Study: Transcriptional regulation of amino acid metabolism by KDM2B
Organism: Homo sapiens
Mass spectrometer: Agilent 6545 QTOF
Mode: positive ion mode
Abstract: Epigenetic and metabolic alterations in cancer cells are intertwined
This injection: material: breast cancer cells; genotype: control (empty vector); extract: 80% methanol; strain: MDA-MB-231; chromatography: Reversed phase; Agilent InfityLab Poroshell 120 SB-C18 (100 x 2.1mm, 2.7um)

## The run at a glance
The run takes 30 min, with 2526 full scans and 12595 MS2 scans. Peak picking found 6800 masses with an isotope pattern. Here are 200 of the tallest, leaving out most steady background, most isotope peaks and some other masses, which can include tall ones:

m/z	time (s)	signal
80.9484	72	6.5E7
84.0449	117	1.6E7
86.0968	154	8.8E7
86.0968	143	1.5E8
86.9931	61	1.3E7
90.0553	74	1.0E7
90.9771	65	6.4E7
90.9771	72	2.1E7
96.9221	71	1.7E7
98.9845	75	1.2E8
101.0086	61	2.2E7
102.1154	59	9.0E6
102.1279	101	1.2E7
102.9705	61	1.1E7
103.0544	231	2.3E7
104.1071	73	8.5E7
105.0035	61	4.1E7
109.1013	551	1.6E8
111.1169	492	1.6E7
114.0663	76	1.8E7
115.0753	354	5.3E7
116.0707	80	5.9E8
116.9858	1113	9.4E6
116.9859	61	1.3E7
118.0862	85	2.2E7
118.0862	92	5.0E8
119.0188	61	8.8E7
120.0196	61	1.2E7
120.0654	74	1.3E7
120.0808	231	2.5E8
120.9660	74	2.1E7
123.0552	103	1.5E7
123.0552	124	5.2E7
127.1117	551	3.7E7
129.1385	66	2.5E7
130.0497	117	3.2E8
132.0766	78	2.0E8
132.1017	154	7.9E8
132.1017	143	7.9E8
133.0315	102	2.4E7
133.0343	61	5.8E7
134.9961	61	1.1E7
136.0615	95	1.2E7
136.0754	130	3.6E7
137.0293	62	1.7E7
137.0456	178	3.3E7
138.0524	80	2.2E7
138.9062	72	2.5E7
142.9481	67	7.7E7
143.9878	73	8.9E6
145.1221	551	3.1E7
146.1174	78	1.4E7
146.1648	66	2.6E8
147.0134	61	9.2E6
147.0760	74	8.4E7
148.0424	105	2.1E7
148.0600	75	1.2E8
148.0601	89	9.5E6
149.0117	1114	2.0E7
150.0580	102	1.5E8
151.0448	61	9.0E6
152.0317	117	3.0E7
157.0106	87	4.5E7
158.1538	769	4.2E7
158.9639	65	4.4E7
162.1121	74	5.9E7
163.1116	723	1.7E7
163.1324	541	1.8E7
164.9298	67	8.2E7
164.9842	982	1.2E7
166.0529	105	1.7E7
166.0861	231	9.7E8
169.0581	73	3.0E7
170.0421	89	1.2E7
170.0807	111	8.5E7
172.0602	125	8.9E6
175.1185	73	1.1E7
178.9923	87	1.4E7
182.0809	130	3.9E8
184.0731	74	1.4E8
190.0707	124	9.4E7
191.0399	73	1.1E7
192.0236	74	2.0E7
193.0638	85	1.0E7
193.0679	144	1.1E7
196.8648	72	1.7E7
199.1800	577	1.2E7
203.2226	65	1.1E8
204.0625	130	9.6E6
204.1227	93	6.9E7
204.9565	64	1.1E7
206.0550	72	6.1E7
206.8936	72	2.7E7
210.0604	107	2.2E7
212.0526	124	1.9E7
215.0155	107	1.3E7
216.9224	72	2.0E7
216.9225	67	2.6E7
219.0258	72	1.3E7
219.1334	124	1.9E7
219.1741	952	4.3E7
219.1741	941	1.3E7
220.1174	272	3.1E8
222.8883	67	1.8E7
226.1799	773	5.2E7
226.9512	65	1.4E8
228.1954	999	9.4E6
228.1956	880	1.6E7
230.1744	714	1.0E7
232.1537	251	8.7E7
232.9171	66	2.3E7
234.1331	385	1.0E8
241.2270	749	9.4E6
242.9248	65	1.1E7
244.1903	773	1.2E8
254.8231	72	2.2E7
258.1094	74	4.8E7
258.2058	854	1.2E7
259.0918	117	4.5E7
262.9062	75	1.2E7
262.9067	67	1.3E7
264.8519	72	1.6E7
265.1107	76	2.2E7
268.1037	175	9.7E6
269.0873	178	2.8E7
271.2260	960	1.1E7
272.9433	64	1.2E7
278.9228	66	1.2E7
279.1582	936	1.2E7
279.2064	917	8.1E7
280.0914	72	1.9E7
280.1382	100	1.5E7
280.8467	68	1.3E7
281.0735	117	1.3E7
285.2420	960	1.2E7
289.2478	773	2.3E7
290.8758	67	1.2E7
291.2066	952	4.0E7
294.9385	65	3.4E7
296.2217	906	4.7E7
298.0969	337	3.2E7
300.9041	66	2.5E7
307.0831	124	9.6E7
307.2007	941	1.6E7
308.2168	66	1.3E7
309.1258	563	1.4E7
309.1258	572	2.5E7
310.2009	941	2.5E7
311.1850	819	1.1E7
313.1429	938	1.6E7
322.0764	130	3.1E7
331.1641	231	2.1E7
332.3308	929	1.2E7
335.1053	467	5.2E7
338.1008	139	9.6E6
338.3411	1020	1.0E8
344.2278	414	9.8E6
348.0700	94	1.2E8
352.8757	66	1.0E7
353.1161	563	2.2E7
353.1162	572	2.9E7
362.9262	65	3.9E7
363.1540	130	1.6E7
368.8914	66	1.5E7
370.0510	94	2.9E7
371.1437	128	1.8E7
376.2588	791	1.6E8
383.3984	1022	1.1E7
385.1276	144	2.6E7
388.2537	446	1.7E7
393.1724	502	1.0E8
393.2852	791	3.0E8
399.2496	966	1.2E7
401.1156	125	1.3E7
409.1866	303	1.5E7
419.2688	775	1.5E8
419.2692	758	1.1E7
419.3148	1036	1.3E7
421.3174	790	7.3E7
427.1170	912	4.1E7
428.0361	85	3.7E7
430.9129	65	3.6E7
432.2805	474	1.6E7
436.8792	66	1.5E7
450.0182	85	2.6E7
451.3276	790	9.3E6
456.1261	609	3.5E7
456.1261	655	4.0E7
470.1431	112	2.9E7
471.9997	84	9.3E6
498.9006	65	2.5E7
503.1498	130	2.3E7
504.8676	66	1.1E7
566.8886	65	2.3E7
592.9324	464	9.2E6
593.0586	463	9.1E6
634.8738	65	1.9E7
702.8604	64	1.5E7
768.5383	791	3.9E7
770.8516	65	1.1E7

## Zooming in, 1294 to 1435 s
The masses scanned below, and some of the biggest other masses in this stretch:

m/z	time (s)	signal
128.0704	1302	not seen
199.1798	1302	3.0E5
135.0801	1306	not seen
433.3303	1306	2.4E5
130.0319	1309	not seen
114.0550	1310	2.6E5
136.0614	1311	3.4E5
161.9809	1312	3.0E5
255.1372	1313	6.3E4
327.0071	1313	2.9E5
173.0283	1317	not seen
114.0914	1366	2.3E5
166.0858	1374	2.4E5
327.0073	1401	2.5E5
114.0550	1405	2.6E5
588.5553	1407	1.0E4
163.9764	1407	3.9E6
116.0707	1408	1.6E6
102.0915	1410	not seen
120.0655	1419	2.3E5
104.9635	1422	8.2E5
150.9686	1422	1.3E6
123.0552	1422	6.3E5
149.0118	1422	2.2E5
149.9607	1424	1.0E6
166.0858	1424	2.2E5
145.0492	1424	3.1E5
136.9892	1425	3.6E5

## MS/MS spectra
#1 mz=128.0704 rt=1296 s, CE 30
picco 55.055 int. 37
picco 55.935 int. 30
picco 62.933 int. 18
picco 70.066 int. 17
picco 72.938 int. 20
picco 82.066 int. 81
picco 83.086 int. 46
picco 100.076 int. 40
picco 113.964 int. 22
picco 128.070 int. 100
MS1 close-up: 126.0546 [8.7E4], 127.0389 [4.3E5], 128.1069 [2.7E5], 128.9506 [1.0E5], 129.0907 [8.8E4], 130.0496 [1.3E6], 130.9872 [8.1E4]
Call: Composition C6H10NO2+; not identified further. (p = 0.99).
Possible structures for C6H9NO2 [M+H]+ (probability): 3-hydroxy-4-prop-2-enylazetidin-2-one, C=CCC1NC(=O)C1O: 16% | 4-methyl-2-oxa-5-azabicyclo[2.2.1]heptan-3-one, CC12CC(CN1)OC2=O: 3% | other: 81%

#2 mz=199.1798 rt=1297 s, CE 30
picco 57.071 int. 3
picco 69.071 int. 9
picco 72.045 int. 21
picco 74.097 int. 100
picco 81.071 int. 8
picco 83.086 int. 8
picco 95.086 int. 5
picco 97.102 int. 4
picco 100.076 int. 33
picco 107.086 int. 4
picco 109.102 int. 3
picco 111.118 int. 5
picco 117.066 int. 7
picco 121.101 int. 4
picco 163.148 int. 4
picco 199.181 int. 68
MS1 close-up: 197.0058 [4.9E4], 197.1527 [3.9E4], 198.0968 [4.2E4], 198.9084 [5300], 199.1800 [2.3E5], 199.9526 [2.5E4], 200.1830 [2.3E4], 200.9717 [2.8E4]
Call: Likely formula C11H22N2O ([M+H]+, ion C11H23N2O+). (p = 0.96).
Possible structures for C11H22N2O [M+H]+ (probability): 3-cyclohexyl-1,1-diethylurea, CCN(CC)C(=O)NC1CCCCC1: 27% | other: 73%

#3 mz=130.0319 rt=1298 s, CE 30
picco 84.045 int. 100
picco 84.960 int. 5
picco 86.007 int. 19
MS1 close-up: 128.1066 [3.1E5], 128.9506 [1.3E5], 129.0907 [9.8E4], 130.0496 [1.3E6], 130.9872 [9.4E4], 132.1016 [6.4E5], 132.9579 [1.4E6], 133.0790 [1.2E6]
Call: Composition C5H8NOS+; not identified further. May be an in-source fragment. (p = 1.00)

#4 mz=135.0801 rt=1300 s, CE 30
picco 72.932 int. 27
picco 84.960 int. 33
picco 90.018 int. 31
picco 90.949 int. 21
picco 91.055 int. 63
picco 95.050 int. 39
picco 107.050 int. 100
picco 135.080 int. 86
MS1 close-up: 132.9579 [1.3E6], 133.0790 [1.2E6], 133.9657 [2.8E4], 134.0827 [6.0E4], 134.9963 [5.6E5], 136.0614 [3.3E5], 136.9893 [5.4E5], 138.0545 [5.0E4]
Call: Composition C9H11O+; not identified further. (p = 1.00)

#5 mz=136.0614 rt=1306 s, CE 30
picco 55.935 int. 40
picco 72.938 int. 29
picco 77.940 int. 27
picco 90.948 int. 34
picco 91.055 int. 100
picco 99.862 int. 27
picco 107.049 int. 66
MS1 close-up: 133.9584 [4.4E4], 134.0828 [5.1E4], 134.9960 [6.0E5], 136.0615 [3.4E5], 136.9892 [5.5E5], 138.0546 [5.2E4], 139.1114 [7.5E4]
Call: Tentative composition C5H6N5+. May be an in-source fragment.

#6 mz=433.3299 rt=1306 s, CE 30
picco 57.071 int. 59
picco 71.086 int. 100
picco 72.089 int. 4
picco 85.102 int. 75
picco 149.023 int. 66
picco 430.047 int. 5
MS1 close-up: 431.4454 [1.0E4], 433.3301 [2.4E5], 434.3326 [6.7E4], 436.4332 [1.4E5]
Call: Fragments: 85.102 C6H13+, 71.086 C5H11+. Likely formula C27H44O4 ([M+H]+, ion C27H45O4+). (p = 0.92). Class: Benzene and substituted derivatives.
Possible structures for C27H44O4 [M+H]+ (probability): CC(C)CCCCCCCOC(=O)c1ccccc1C(=O)OCCCCCCC(C)C: 14% | 2-O-decyl 1-O-nonyl benzene-1,2-dicarboxylate, CCCCCCCCCCOC(=O)c1ccccc1C(=O)OCCCCCCCCC: 9% | other: 77%

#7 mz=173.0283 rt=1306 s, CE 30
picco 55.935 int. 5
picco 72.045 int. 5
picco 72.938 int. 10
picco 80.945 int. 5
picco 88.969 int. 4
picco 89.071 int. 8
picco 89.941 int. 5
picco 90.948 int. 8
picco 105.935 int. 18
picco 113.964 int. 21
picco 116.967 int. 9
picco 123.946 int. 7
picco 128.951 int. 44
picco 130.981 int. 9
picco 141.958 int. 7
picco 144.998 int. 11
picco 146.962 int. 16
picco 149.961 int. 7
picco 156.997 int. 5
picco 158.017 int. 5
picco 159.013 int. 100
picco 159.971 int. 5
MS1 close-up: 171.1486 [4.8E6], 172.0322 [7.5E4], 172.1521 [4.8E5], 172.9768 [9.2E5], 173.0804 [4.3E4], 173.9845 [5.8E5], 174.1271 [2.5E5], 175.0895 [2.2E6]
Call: Likely inorganic or metal-containing ion. (p = 0.80)

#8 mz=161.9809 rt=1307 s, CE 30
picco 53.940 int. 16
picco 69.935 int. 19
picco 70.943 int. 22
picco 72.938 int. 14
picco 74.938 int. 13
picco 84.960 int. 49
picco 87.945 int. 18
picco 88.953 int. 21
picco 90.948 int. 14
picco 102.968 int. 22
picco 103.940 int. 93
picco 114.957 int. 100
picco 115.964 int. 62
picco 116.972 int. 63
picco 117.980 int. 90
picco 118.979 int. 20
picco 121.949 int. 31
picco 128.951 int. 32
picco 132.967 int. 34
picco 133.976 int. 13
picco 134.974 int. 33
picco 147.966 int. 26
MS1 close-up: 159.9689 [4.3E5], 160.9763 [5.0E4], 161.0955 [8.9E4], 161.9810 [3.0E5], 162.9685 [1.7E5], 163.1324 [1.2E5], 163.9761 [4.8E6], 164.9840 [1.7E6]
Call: Likely inorganic or metal-containing ion. (p = 0.80)

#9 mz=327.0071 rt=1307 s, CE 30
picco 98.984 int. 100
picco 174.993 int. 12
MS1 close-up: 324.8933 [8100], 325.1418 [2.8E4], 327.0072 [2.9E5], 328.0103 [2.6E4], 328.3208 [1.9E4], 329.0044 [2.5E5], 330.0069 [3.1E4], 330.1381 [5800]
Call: [M+H]+ of C9H18Cl3O4P; a weak lead is Tris(1-chloro-2-propyl)phosphate, CC(CCl)OP(=O)(OC(C)CCl)OC(C)CCl or something close to it. (p = 0.51). Class: Organic phosphoric acids and derivatives.
Possible structures for C9H18Cl3O4P [M+H]+ (probability): Tris(1-chloro-2-propyl)phosphate, CC(CCl)OP(=O)(OC(C)CCl)OC(C)CCl: 40% | Tris(2-chloropropyl) phosphate, CC(Cl)COP(=O)(OCC(C)Cl)OCC(C)Cl: 10% | other: 50%

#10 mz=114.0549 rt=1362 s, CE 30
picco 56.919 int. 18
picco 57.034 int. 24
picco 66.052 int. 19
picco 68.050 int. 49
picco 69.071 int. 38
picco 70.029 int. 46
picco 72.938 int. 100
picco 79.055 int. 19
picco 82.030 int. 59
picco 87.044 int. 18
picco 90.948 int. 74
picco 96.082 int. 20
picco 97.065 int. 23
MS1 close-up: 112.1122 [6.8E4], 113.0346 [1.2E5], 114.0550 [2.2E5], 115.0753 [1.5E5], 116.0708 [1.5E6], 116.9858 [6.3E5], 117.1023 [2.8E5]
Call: Assigned ions: 82.030 C4H4NO+, 68.050 C4H6N+. Tentative composition C5H8NO2+.

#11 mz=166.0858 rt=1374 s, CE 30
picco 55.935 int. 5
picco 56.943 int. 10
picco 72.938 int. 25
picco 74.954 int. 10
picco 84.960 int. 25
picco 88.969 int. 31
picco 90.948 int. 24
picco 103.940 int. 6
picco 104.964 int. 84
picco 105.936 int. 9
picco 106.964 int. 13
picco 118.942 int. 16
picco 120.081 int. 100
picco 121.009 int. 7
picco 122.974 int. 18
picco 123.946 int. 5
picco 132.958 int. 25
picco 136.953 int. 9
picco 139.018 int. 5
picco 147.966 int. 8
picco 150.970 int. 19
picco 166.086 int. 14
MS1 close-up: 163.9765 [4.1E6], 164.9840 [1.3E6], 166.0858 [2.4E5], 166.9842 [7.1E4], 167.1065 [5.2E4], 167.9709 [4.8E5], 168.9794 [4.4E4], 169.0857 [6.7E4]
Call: [M+H]+ of C9H11NO2, probably Phenylalanine, NC(Cc1ccccc1)C(=O)O. Some main peaks are unassigned, so the spectrum may be mixed.

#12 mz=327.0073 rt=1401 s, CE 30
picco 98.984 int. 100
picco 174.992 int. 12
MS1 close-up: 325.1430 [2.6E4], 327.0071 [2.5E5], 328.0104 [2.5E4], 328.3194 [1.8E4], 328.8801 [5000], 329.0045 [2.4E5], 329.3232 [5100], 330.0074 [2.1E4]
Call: Composition C9H19Cl3O4P+; not identified further. (p = 0.98). Class: Organic phosphoric acids and derivatives.
Possible structures for C9H18Cl3O4P [M+H]+ (probability): Tris(1-chloro-2-propyl)phosphate, CC(CCl)OP(=O)(OC(C)CCl)OC(C)CCl: 28% | Tris(2-chloropropyl) phosphate, CC(Cl)COP(=O)(OCC(C)Cl)OCC(C)Cl: 14% | other: 58%

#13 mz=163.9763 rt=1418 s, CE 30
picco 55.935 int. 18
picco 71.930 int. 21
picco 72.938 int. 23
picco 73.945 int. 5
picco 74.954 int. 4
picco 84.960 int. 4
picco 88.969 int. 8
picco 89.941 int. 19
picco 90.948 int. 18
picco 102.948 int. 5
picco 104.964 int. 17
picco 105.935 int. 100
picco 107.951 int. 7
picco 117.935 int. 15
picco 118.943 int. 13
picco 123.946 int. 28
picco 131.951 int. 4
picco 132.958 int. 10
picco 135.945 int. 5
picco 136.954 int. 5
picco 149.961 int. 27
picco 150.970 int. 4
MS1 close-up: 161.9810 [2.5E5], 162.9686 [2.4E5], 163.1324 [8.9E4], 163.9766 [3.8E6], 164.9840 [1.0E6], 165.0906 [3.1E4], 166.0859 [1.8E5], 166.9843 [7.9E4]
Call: Likely inorganic or metal-containing ion. (p = 0.80)

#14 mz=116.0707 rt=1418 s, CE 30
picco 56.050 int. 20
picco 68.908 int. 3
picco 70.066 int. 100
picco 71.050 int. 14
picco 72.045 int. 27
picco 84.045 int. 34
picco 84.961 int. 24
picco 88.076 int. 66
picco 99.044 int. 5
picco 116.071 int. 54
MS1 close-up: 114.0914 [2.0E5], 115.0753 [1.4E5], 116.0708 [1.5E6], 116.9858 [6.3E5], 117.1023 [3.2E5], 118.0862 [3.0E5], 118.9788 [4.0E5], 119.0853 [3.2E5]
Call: Peaks explained: 88.076 C4H10NO+, 84.045 C4H6NO+, 70.066 C4H8N+. Likely formula C5H9NO2 ([M+H]+, ion C5H10NO2+). (p = 0.77)

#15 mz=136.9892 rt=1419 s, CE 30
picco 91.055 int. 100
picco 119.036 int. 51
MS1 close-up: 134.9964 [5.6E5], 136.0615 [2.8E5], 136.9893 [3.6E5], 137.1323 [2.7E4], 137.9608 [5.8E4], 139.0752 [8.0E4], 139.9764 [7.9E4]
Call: Likely inorganic or metal-containing ion. This scan alone may not settle the call. (p = 0.78)

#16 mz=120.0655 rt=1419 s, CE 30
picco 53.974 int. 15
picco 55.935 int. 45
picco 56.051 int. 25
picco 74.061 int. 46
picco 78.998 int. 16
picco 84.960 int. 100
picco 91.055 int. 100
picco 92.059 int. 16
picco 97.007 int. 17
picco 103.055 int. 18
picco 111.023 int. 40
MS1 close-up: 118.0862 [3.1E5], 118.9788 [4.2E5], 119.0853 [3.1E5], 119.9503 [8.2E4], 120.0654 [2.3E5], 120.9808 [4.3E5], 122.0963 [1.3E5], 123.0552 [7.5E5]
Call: Tentative composition C4H10NO3+. This scan alone may not settle the call. Some main peaks are unassigned, so the spectrum may be mixed.

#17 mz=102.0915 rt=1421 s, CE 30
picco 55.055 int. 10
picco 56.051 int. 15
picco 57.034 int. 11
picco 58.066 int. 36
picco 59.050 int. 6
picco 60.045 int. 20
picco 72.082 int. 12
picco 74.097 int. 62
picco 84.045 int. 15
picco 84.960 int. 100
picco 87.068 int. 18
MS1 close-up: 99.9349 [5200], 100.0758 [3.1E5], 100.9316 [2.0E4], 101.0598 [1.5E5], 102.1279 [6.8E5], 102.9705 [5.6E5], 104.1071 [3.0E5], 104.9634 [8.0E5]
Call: Fragment formulas: 74.097 C4H12N+, 60.045 C2H6NO+, 58.066 C3H8N+, 56.051 C3H6N+. Tentative composition C5H12NO+. (p = 0.84)

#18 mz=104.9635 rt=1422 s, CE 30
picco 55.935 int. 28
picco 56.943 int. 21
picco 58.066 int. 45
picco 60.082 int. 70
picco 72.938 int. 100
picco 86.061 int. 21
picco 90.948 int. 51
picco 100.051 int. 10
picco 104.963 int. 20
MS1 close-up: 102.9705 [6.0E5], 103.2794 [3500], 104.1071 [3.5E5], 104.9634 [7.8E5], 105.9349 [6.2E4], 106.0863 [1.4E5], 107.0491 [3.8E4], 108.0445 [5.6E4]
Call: Probably not a sample metabolite as such: iron adduct ion, FeCH5O2+. (p = 0.97)

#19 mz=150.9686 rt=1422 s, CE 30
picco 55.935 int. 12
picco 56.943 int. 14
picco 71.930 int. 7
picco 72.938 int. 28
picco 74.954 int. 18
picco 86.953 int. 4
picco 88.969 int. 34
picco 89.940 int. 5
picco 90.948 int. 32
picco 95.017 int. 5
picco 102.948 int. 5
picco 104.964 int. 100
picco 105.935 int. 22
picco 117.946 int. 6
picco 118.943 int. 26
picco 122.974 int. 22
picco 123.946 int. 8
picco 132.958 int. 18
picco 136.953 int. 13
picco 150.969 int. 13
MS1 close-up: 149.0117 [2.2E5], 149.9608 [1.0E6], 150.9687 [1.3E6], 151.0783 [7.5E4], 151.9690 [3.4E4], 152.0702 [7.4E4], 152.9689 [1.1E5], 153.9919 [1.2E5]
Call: Likely inorganic or metal-containing ion. (p = 0.80)

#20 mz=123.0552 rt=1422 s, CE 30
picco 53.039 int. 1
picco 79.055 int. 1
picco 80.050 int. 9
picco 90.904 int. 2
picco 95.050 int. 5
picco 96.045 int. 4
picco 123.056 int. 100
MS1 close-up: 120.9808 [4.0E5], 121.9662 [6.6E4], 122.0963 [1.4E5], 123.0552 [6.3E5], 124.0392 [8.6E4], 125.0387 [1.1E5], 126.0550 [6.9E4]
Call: [M+H]+ of C6H6N2O; best candidate, uncertain: Nicotinamide, NC(=O)c1cccnc1. (p = 0.55). Class: Pyridines and derivatives.
Possible structures for C6H6N2O [M+H]+ (probability): Nicotinamide, NC(=O)c1cccnc1: 55% | Isonicotinamide, NC(=O)c1ccncc1: 5% | other: 40%

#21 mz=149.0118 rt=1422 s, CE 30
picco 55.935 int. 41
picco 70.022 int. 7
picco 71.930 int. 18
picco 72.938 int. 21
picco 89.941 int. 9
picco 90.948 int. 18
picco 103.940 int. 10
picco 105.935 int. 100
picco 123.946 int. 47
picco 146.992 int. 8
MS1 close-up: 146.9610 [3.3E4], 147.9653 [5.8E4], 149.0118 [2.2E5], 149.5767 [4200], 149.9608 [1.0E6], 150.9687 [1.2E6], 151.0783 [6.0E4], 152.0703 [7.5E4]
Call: Likely inorganic or metal-containing ion. (p = 0.80)

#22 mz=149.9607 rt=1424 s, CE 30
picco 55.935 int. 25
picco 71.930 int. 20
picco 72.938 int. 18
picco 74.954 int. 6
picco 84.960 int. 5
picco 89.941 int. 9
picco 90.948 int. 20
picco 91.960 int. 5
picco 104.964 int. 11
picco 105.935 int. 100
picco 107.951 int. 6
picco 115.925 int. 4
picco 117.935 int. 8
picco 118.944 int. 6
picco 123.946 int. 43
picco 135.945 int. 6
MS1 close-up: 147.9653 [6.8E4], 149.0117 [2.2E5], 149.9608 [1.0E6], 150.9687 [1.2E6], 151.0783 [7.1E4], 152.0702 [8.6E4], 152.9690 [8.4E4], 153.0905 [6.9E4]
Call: Likely inorganic or metal-containing ion. (p = 0.80)

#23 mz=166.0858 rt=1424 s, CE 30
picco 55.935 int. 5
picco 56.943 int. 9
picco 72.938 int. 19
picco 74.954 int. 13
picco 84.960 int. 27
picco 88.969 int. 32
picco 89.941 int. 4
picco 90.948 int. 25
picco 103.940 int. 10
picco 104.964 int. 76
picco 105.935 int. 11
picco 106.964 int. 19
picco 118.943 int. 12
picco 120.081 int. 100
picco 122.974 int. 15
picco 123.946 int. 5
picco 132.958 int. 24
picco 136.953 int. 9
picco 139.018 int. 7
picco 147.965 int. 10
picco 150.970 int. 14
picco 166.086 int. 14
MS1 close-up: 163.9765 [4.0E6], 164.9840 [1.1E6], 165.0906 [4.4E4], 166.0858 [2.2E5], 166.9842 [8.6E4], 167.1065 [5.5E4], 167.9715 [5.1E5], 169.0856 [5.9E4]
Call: [M+H]+ of C9H11NO2, probably Phenylalanine, NC(Cc1ccccc1)C(=O)O. Some main peaks are unassigned, so the spectrum may be mixed.

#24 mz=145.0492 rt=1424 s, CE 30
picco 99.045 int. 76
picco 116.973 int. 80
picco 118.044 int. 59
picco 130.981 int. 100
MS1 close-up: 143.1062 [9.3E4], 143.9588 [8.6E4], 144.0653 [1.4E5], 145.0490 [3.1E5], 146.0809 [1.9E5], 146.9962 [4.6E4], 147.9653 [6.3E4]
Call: Composition C6H9O4+; not identified further. May be an in-source fragment.

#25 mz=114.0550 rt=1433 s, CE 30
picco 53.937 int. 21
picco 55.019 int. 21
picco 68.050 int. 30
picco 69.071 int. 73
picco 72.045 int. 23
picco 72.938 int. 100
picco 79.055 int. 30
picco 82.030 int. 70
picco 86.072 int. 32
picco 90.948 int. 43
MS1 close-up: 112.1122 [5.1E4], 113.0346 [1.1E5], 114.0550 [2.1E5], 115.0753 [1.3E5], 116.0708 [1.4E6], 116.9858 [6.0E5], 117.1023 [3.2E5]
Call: Composition C5H8NO2+; not identified further. May be an in-source fragment.

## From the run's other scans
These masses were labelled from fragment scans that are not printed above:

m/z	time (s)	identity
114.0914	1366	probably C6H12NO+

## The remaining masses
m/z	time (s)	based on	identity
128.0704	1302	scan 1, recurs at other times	C6H10NO2+ (not in the survey scan, so doubtful) (perhaps background, or a peak's tail)
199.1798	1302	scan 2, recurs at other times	probably C11H22N2O [M+H]+ (perhaps background, or a peak's tail)
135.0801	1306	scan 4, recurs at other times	C9H11O+ (not in the survey scan, so doubtful) (perhaps background, or a peak's tail)
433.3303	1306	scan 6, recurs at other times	probably C27H44O4 [M+H]+ (perhaps background, or a peak's tail)
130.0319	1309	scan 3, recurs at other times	C5H8NOS+ (not in the survey scan, so doubtful) (perhaps background, or a peak's tail)
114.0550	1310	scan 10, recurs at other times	tentatively C5H8NO2+ (perhaps background, or a peak's tail)
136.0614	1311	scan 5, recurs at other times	tentatively C5H6N5+ (perhaps background, or a peak's tail)
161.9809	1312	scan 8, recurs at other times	probably an inorganic or metal-containing ion (perhaps background, or a peak's tail)
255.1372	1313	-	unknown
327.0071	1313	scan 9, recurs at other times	tentatively Tris(1-chloro-2-propyl)phosphate or an isomer, C9H18Cl3O4P [M+H]+, usually a lab contaminant (perhaps background, or a peak's tail)
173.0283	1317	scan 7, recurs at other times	probably an inorganic or metal-containing ion (not in the survey scan, so doubtful) (perhaps background, or a peak's tail)
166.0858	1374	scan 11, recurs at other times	likely Phenylalanine, C9H11NO2 [M+H]+ (the spectrum may be mixed) (perhaps background, or a peak's tail)
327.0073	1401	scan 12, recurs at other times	C9H19Cl3O4P+ (perhaps background, or a peak's tail)
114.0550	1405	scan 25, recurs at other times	probably C5H8NO2+ (perhaps background, or a peak's tail)
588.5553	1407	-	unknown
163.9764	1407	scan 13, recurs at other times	probably an inorganic or metal-containing ion (perhaps background, or a peak's tail)
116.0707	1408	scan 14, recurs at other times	probably C5H9NO2 [M+H]+ (perhaps background, or a peak's tail)
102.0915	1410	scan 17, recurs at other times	tentatively C5H12NO+ (not in the survey scan, so doubtful) (perhaps background, or a peak's tail)
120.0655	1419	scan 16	tentatively C4H10NO3+ (the spectrum may be mixed)
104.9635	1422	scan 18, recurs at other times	probably an iron adduct ion (perhaps background, or a peak's tail)
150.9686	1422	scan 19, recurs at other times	probably an inorganic or metal-containing ion (perhaps background, or a peak's tail)
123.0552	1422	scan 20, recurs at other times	tentatively Nicotinamide, C6H6N2O [M+H]+ (perhaps background, or a peak's tail)
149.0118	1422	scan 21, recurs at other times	probably an inorganic or metal-containing ion (perhaps background, or a peak's tail)
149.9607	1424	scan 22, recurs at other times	probably an inorganic or metal-containing ion (perhaps background, or a peak's tail)
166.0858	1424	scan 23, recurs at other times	likely Phenylalanine, C9H11NO2 [M+H]+ (the spectrum may be mixed) (perhaps background, or a peak's tail)
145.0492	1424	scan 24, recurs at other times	probably C6H9O4+ (perhaps background, or a peak's tail)
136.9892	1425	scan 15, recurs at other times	probably an inorganic or metal-containing ion (perhaps background, or a peak's tail)